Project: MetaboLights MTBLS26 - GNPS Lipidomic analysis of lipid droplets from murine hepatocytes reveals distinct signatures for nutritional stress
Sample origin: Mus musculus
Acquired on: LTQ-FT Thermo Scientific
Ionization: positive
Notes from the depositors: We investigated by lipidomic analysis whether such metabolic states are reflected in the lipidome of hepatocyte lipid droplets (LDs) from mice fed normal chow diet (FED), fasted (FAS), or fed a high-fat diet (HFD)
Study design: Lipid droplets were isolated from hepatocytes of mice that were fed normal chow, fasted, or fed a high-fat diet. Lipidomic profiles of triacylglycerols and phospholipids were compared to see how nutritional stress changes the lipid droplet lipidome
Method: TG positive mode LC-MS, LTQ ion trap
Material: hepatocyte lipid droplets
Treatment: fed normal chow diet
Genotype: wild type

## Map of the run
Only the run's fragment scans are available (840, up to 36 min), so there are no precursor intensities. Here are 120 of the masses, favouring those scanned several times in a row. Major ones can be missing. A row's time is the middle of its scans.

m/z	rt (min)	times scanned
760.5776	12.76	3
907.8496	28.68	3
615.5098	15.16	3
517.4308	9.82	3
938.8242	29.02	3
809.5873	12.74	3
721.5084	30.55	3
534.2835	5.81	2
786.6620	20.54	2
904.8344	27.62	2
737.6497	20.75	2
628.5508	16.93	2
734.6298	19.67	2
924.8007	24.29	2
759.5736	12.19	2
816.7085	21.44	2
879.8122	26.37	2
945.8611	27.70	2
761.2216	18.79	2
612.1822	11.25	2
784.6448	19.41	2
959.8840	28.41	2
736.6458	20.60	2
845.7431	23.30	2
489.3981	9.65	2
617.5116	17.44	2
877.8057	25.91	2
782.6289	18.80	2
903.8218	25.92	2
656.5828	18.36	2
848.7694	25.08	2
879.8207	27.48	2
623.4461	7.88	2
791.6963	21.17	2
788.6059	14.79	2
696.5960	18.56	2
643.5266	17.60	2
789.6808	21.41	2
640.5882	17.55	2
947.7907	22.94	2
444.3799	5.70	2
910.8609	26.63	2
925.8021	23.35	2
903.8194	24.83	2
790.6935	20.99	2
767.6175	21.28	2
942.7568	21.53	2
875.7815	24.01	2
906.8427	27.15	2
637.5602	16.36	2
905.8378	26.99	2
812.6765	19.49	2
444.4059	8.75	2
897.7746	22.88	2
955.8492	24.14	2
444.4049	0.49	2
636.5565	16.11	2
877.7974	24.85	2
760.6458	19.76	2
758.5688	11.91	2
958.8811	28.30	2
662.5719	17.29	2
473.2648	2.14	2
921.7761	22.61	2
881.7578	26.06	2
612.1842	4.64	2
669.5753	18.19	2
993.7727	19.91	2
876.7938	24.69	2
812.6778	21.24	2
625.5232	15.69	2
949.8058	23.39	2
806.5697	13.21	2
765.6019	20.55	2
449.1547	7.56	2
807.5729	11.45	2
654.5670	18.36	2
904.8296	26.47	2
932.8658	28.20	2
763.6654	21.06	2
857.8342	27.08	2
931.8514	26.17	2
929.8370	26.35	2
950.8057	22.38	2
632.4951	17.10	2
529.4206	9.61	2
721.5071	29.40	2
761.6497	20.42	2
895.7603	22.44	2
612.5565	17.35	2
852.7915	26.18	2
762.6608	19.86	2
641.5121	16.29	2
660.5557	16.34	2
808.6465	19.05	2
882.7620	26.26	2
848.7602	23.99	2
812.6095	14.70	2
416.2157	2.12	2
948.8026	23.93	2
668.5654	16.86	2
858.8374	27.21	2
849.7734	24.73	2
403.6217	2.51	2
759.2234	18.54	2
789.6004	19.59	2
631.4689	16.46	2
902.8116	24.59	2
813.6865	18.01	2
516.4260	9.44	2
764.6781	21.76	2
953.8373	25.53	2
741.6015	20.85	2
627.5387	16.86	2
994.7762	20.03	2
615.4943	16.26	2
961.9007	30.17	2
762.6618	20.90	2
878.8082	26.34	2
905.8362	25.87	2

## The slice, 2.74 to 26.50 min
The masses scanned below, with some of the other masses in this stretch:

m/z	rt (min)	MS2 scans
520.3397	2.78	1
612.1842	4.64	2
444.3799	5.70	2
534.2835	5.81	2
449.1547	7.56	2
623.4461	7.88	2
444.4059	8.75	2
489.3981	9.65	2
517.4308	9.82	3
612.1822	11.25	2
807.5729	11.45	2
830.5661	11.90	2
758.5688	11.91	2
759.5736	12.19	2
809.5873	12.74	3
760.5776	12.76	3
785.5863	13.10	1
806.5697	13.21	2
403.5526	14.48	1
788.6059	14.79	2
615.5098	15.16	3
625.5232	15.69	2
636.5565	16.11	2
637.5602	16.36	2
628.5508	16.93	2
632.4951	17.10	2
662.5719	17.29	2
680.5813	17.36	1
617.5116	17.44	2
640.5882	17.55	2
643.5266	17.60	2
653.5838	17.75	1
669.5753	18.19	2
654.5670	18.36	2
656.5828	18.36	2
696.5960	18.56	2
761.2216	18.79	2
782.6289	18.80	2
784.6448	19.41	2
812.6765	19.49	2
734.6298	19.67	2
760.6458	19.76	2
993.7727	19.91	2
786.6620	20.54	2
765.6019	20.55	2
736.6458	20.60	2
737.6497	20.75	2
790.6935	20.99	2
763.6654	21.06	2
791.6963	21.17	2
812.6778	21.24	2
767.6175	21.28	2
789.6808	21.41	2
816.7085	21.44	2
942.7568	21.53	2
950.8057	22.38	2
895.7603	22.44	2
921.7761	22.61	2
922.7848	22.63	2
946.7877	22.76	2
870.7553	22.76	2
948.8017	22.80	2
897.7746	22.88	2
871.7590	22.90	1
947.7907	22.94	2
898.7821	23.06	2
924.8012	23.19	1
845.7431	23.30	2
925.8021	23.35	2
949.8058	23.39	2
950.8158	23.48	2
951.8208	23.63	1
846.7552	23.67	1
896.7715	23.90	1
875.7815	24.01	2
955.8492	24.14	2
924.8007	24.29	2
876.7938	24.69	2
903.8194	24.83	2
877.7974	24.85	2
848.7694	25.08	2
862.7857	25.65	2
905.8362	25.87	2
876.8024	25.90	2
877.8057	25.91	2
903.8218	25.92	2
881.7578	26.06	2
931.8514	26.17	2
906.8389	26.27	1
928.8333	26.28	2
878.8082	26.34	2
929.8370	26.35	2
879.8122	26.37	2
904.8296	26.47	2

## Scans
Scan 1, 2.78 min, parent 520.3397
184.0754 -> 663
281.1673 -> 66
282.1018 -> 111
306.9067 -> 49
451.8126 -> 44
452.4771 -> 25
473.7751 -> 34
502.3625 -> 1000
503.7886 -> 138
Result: Best ion formula, uncertain: C26H51NO7P+. Some main peaks are unassigned, so the spectrum may be mixed.

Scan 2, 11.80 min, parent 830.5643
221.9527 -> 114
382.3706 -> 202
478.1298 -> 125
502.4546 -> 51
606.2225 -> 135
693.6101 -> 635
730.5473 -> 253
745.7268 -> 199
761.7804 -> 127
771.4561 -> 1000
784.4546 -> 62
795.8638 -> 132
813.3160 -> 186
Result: Best ion formula, uncertain: C48H81NO8P+. A better scan would help confirm this. Some main peaks are unassigned, so the spectrum may be mixed.

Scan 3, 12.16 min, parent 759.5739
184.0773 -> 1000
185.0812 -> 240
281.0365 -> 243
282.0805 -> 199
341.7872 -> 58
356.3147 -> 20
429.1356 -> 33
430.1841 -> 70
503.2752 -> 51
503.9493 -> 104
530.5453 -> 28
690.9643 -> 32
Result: Probably PC 34:2, C42H80NO8P, as [M+H]+. The selected precursor is its M+1 isotope peak. Confidence 0.72.

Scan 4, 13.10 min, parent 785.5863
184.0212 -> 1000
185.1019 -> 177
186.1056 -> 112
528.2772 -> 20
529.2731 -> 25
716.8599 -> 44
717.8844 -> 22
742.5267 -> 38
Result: Best ion formula, uncertain: C43H82N2O8P+. A better scan would help confirm this.

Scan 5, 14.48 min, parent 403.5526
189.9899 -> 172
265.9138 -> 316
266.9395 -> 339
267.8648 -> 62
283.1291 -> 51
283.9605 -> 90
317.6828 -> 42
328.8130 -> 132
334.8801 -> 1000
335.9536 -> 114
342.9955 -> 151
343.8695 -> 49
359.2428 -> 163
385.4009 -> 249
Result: Reads as inorganic or metal-containing ion. Confidence 0.65.

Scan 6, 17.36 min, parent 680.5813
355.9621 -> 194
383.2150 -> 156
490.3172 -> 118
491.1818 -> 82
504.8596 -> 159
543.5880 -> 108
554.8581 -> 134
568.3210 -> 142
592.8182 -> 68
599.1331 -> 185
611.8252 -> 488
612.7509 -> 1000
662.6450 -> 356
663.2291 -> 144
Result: Reads as inorganic or metal-containing ion. Confidence 0.65.

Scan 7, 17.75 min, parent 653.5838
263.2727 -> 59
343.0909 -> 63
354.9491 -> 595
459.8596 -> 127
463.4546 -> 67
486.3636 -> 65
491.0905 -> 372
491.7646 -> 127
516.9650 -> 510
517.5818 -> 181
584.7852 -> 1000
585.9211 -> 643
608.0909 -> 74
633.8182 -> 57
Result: Reads as inorganic or metal-containing ion. Confidence 0.65.

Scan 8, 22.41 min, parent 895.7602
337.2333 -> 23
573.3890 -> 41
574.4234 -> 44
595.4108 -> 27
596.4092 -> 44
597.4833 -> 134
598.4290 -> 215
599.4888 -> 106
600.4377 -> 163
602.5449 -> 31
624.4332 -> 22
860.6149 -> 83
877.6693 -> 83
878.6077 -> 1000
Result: Best ion formula, uncertain: C57H100NO6+. The selected precursor is its M+1 isotope peak.

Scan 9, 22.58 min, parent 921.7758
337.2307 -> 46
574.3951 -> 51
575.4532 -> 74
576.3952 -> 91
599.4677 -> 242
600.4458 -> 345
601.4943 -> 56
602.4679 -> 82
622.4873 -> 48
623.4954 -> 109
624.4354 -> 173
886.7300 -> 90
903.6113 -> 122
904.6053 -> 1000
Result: Best ion formula, uncertain: C59H102NO6+. The selected precursor is its M+1 isotope peak.

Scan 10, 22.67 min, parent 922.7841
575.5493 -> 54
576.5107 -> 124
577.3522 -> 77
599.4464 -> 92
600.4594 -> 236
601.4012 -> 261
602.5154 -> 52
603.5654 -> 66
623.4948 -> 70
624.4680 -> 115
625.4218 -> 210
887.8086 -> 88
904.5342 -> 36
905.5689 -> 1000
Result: Best ion formula, uncertain: C59H104NO6+. Some main peaks are unassigned, so the spectrum may be mixed.

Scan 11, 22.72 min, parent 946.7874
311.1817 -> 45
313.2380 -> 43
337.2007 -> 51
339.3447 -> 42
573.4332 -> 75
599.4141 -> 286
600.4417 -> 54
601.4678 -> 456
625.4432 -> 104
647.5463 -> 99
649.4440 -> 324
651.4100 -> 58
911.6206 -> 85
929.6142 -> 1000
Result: Best ion formula, uncertain: C61H104NO6+. Confidence 0.79. Likely class: Glycerolipids.
Annotated peaks: m/z 311.1817 C24H23+; m/z 313.2380 C18H33O4+; m/z 337.2007 C19H29O5+; m/z 573.4332 C39H57O3+; m/z 625.4432 C39H61O6+; m/z 649.4440 C41H61O6+

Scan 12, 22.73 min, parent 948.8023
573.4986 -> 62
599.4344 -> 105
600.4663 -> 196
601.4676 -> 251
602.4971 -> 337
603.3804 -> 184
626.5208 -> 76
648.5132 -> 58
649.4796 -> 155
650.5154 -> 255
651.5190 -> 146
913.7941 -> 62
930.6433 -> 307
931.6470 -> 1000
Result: Best ion formula, uncertain: C61H106NO6+. Some main peaks are unassigned, so the spectrum may be mixed.

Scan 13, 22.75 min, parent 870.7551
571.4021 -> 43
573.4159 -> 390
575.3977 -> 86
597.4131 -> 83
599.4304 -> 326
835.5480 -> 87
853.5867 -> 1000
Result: Best ion formula, uncertain: C55H100NO6+. Some main peaks are unassigned, so the spectrum may be mixed.

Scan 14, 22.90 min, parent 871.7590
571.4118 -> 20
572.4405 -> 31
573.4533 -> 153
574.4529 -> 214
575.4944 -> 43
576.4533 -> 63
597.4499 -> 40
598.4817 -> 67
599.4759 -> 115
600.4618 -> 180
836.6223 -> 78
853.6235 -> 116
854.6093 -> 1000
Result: Best ion formula, uncertain: C55H100NO6+. The selected precursor is its M+1 isotope peak.

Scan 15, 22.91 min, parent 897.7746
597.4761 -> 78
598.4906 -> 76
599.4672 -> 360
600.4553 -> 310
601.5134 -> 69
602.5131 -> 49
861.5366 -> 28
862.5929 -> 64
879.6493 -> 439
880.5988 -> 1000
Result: Best ion formula, uncertain: C57H102NO6+. The selected precursor is its M+1 isotope peak.

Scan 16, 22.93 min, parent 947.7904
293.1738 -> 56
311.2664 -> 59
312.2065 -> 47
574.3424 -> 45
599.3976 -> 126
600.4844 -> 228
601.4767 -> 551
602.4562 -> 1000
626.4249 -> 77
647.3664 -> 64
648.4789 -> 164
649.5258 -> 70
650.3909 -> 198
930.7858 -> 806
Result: Best ion formula, uncertain: C61H104NO6+. The selected precursor is its M+1 isotope peak. Confidence 0.69.

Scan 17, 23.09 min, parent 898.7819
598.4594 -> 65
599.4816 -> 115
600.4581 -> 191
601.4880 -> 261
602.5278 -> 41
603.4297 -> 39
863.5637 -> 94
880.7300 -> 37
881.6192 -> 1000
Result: Best ion formula, uncertain: C57H102NO6+. The selected precursor is its M+2 isotope peak.

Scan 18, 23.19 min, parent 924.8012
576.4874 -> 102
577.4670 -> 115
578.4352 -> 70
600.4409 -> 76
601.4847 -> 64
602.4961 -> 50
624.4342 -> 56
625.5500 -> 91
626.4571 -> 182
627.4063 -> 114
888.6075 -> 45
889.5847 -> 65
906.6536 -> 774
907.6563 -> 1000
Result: Best ion formula, uncertain: C59H106NO6+. Some main peaks are unassigned, so the spectrum may be mixed.

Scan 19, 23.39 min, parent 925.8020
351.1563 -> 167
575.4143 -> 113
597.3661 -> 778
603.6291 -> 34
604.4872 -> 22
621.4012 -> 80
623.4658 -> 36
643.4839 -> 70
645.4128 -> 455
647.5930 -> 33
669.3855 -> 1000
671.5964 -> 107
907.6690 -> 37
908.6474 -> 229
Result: Best ion formula, uncertain: C59H106NO6+. The selected precursor is its M+1 isotope peak.

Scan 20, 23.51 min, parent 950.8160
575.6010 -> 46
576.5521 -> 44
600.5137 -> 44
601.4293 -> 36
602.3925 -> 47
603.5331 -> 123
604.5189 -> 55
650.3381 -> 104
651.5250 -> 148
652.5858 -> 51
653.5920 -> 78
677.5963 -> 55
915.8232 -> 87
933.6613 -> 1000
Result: Best ion formula, uncertain: C61H108NO6+. Some main peaks are unassigned, so the spectrum may be mixed.

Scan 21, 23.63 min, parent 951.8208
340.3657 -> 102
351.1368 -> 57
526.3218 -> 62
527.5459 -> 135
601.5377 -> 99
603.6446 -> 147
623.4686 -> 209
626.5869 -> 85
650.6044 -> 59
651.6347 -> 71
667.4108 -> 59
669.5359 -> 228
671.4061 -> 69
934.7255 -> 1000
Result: Best ion formula, uncertain: C61H108NO6+. The selected precursor is its M+1 isotope peak.

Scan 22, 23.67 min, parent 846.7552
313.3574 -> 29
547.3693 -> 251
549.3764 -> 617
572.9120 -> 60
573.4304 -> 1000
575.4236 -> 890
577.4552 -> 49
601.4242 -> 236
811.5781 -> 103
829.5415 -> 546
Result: Best ion formula, uncertain: C53H100NO6+. A better scan would help confirm this. Some main peaks are unassigned, so the spectrum may be mixed.

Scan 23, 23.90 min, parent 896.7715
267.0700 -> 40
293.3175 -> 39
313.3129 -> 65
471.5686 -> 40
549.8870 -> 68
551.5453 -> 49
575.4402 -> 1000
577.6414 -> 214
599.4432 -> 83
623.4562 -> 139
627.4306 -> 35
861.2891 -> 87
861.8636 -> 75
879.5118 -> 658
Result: Best ion formula, uncertain: C57H102NO6+. Some main peaks are unassigned, so the spectrum may be mixed.

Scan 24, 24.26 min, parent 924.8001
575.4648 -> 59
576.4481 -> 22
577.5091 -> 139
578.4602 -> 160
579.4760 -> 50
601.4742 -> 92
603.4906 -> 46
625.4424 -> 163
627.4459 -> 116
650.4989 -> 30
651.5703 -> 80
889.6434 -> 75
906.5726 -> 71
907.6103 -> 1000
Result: Best ion formula, uncertain: C59H106NO6+. A better scan would help confirm this. Some main peaks are unassigned, so the spectrum may be mixed.

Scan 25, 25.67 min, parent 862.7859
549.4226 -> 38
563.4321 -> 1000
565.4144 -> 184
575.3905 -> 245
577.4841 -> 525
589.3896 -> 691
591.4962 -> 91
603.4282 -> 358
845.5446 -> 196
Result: Best ion formula, uncertain: C54H104NO6+. A better scan would help confirm this. Some main peaks are unassigned, so the spectrum may be mixed.

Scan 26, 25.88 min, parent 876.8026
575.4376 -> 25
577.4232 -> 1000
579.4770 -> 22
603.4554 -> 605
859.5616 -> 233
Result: Best ion formula, uncertain: C55H106NO6+. A better scan would help confirm this. Some main peaks are unassigned, so the spectrum may be mixed.

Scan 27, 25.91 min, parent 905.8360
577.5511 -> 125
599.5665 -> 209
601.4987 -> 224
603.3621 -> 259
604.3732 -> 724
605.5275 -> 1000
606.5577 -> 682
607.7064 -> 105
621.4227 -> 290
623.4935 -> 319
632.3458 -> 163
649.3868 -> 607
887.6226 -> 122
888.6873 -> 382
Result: Best ion formula, uncertain: C57H110NO6+. The selected precursor is its M+1 isotope peak.

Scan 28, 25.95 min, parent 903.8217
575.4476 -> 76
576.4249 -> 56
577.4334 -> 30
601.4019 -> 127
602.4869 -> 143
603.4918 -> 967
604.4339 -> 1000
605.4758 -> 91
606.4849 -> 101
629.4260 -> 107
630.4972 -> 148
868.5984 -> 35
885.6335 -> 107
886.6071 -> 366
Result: Best ion formula, uncertain: C57H108NO6+. The selected precursor is its M+1 isotope peak.

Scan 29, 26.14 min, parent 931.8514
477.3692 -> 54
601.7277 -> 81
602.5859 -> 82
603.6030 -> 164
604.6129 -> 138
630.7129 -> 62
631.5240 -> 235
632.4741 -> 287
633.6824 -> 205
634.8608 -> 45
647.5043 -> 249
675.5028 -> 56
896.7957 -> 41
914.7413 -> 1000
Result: Best ion formula, uncertain: C59H112NO6+. The selected precursor is its M+1 isotope peak.

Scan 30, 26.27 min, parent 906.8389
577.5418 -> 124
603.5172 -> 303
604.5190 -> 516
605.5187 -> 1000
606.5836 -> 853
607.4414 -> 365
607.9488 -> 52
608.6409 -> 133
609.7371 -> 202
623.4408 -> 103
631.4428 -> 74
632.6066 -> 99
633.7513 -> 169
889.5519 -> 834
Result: Best ion formula, uncertain: C57H112NO6+. A better scan would help confirm this. Some main peaks are unassigned, so the spectrum may be mixed.

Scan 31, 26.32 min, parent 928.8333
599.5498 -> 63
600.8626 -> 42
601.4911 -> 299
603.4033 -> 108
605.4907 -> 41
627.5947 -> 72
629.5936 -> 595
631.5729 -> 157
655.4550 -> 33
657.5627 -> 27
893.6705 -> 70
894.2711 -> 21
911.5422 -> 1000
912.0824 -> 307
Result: Best ion formula, uncertain: C59H110NO6+. Some main peaks are unassigned, so the spectrum may be mixed.

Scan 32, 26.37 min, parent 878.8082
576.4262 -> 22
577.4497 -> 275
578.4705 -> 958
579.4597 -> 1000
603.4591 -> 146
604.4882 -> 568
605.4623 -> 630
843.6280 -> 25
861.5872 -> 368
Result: Best ion formula, uncertain: C55H108NO6+. A better scan would help confirm this. Some main peaks are unassigned, so the spectrum may be mixed.

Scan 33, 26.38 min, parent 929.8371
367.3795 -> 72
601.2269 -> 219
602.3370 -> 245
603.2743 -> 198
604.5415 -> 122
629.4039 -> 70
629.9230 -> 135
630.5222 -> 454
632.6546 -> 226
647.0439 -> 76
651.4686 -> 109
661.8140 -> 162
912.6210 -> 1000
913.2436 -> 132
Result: Best ion formula, uncertain: C59H110NO6+. The selected precursor is its M+1 isotope peak.

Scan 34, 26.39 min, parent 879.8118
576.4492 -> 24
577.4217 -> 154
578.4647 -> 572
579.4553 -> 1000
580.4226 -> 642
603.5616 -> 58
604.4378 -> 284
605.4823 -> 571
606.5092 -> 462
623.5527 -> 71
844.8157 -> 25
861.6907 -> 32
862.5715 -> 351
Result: Best ion formula, uncertain: C55H108NO6+. The selected precursor is its M+1 isotope peak.

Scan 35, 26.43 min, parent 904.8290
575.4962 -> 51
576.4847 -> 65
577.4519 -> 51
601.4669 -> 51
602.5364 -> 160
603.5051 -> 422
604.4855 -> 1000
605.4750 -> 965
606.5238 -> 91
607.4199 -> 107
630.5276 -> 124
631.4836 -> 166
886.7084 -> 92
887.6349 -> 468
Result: Best ion formula, uncertain: C57H110NO6+. A better scan would help confirm this. Some main peaks are unassigned, so the spectrum may be mixed.

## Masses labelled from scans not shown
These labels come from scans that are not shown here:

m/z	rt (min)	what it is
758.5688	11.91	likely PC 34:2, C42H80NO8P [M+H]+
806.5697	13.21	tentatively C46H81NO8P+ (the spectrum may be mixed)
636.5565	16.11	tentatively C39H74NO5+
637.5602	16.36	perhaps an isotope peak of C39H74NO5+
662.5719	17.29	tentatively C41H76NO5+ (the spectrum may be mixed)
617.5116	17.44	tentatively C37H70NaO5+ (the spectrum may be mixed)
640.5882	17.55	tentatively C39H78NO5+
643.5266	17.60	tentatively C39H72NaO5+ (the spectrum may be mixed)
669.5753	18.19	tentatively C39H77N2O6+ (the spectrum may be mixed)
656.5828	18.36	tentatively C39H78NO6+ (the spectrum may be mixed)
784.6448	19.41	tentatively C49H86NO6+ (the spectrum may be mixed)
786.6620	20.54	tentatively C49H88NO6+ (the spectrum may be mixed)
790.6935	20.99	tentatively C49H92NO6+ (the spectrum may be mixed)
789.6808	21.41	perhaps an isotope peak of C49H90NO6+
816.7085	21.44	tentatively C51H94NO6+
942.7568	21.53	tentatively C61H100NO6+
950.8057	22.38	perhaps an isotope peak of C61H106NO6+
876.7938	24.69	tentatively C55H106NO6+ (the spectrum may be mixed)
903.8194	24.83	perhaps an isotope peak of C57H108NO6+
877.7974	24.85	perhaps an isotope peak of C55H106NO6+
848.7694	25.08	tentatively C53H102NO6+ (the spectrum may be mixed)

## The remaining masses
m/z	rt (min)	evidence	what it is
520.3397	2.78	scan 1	tentatively C26H51NO7P+ (the spectrum may be mixed)
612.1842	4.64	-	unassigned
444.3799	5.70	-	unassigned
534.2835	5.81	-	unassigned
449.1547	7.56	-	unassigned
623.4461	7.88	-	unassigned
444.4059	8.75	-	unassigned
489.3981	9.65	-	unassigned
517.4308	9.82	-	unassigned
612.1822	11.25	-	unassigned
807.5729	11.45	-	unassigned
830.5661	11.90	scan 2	tentatively C48H81NO8P+ (the spectrum may be mixed)
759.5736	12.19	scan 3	perhaps an isotope peak of C42H81NO8P+
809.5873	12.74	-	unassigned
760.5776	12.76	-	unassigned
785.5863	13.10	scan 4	tentatively C43H82N2O8P+
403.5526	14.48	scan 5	probably an inorganic or metal-containing ion
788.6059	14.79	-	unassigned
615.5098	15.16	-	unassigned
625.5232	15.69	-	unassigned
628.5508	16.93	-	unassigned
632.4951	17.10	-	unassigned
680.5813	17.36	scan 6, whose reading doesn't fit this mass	unassigned
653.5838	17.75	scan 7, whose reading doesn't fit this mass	unassigned
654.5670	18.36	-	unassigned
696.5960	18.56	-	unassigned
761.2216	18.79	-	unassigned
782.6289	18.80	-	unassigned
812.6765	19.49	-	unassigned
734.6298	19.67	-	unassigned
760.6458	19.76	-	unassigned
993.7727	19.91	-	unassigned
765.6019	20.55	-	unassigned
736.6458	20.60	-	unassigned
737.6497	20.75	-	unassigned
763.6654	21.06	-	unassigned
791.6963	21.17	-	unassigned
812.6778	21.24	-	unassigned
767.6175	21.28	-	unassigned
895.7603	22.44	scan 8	perhaps an isotope peak of C57H100NO6+
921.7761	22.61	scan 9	perhaps an isotope peak of C59H102NO6+
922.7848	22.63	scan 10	tentatively C59H104NO6+ (the spectrum may be mixed)
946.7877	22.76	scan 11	tentatively C61H104NO6+
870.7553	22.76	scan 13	tentatively C55H100NO6+ (the spectrum may be mixed)
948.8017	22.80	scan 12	tentatively C61H106NO6+ (the spectrum may be mixed)
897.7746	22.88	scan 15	perhaps an isotope peak of C57H102NO6+
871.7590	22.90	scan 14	perhaps an isotope peak of C55H100NO6+
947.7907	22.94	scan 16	perhaps an isotope peak of C61H104NO6+
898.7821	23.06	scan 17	perhaps an isotope peak of C57H102NO6+
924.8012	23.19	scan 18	tentatively C59H106NO6+ (the spectrum may be mixed)
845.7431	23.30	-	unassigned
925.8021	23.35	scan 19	perhaps an isotope peak of C59H106NO6+
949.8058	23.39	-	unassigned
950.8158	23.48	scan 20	tentatively C61H108NO6+ (the spectrum may be mixed)
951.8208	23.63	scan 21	perhaps an isotope peak of C61H108NO6+
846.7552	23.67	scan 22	tentatively C53H100NO6+ (the spectrum may be mixed)
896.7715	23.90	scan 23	tentatively C57H102NO6+ (the spectrum may be mixed)
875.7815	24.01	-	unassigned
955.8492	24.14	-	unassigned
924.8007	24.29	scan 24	tentatively C59H106NO6+ (the spectrum may be mixed)
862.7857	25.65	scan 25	tentatively C54H104NO6+ (the spectrum may be mixed)
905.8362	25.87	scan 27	perhaps an isotope peak of C57H110NO6+
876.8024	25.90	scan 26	tentatively C55H106NO6+ (the spectrum may be mixed)
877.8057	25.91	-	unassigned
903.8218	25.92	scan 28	perhaps an isotope peak of C57H108NO6+
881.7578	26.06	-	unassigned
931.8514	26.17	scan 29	perhaps an isotope peak of C59H112NO6+
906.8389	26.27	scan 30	tentatively C57H112NO6+ (the spectrum may be mixed)
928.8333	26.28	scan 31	tentatively C59H110NO6+ (the spectrum may be mixed)
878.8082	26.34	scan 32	tentatively C55H108NO6+ (the spectrum may be mixed)
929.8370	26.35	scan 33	perhaps an isotope peak of C59H110NO6+
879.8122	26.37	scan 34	perhaps an isotope peak of C55H108NO6+
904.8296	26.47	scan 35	tentatively C57H110NO6+ (the spectrum may be mixed)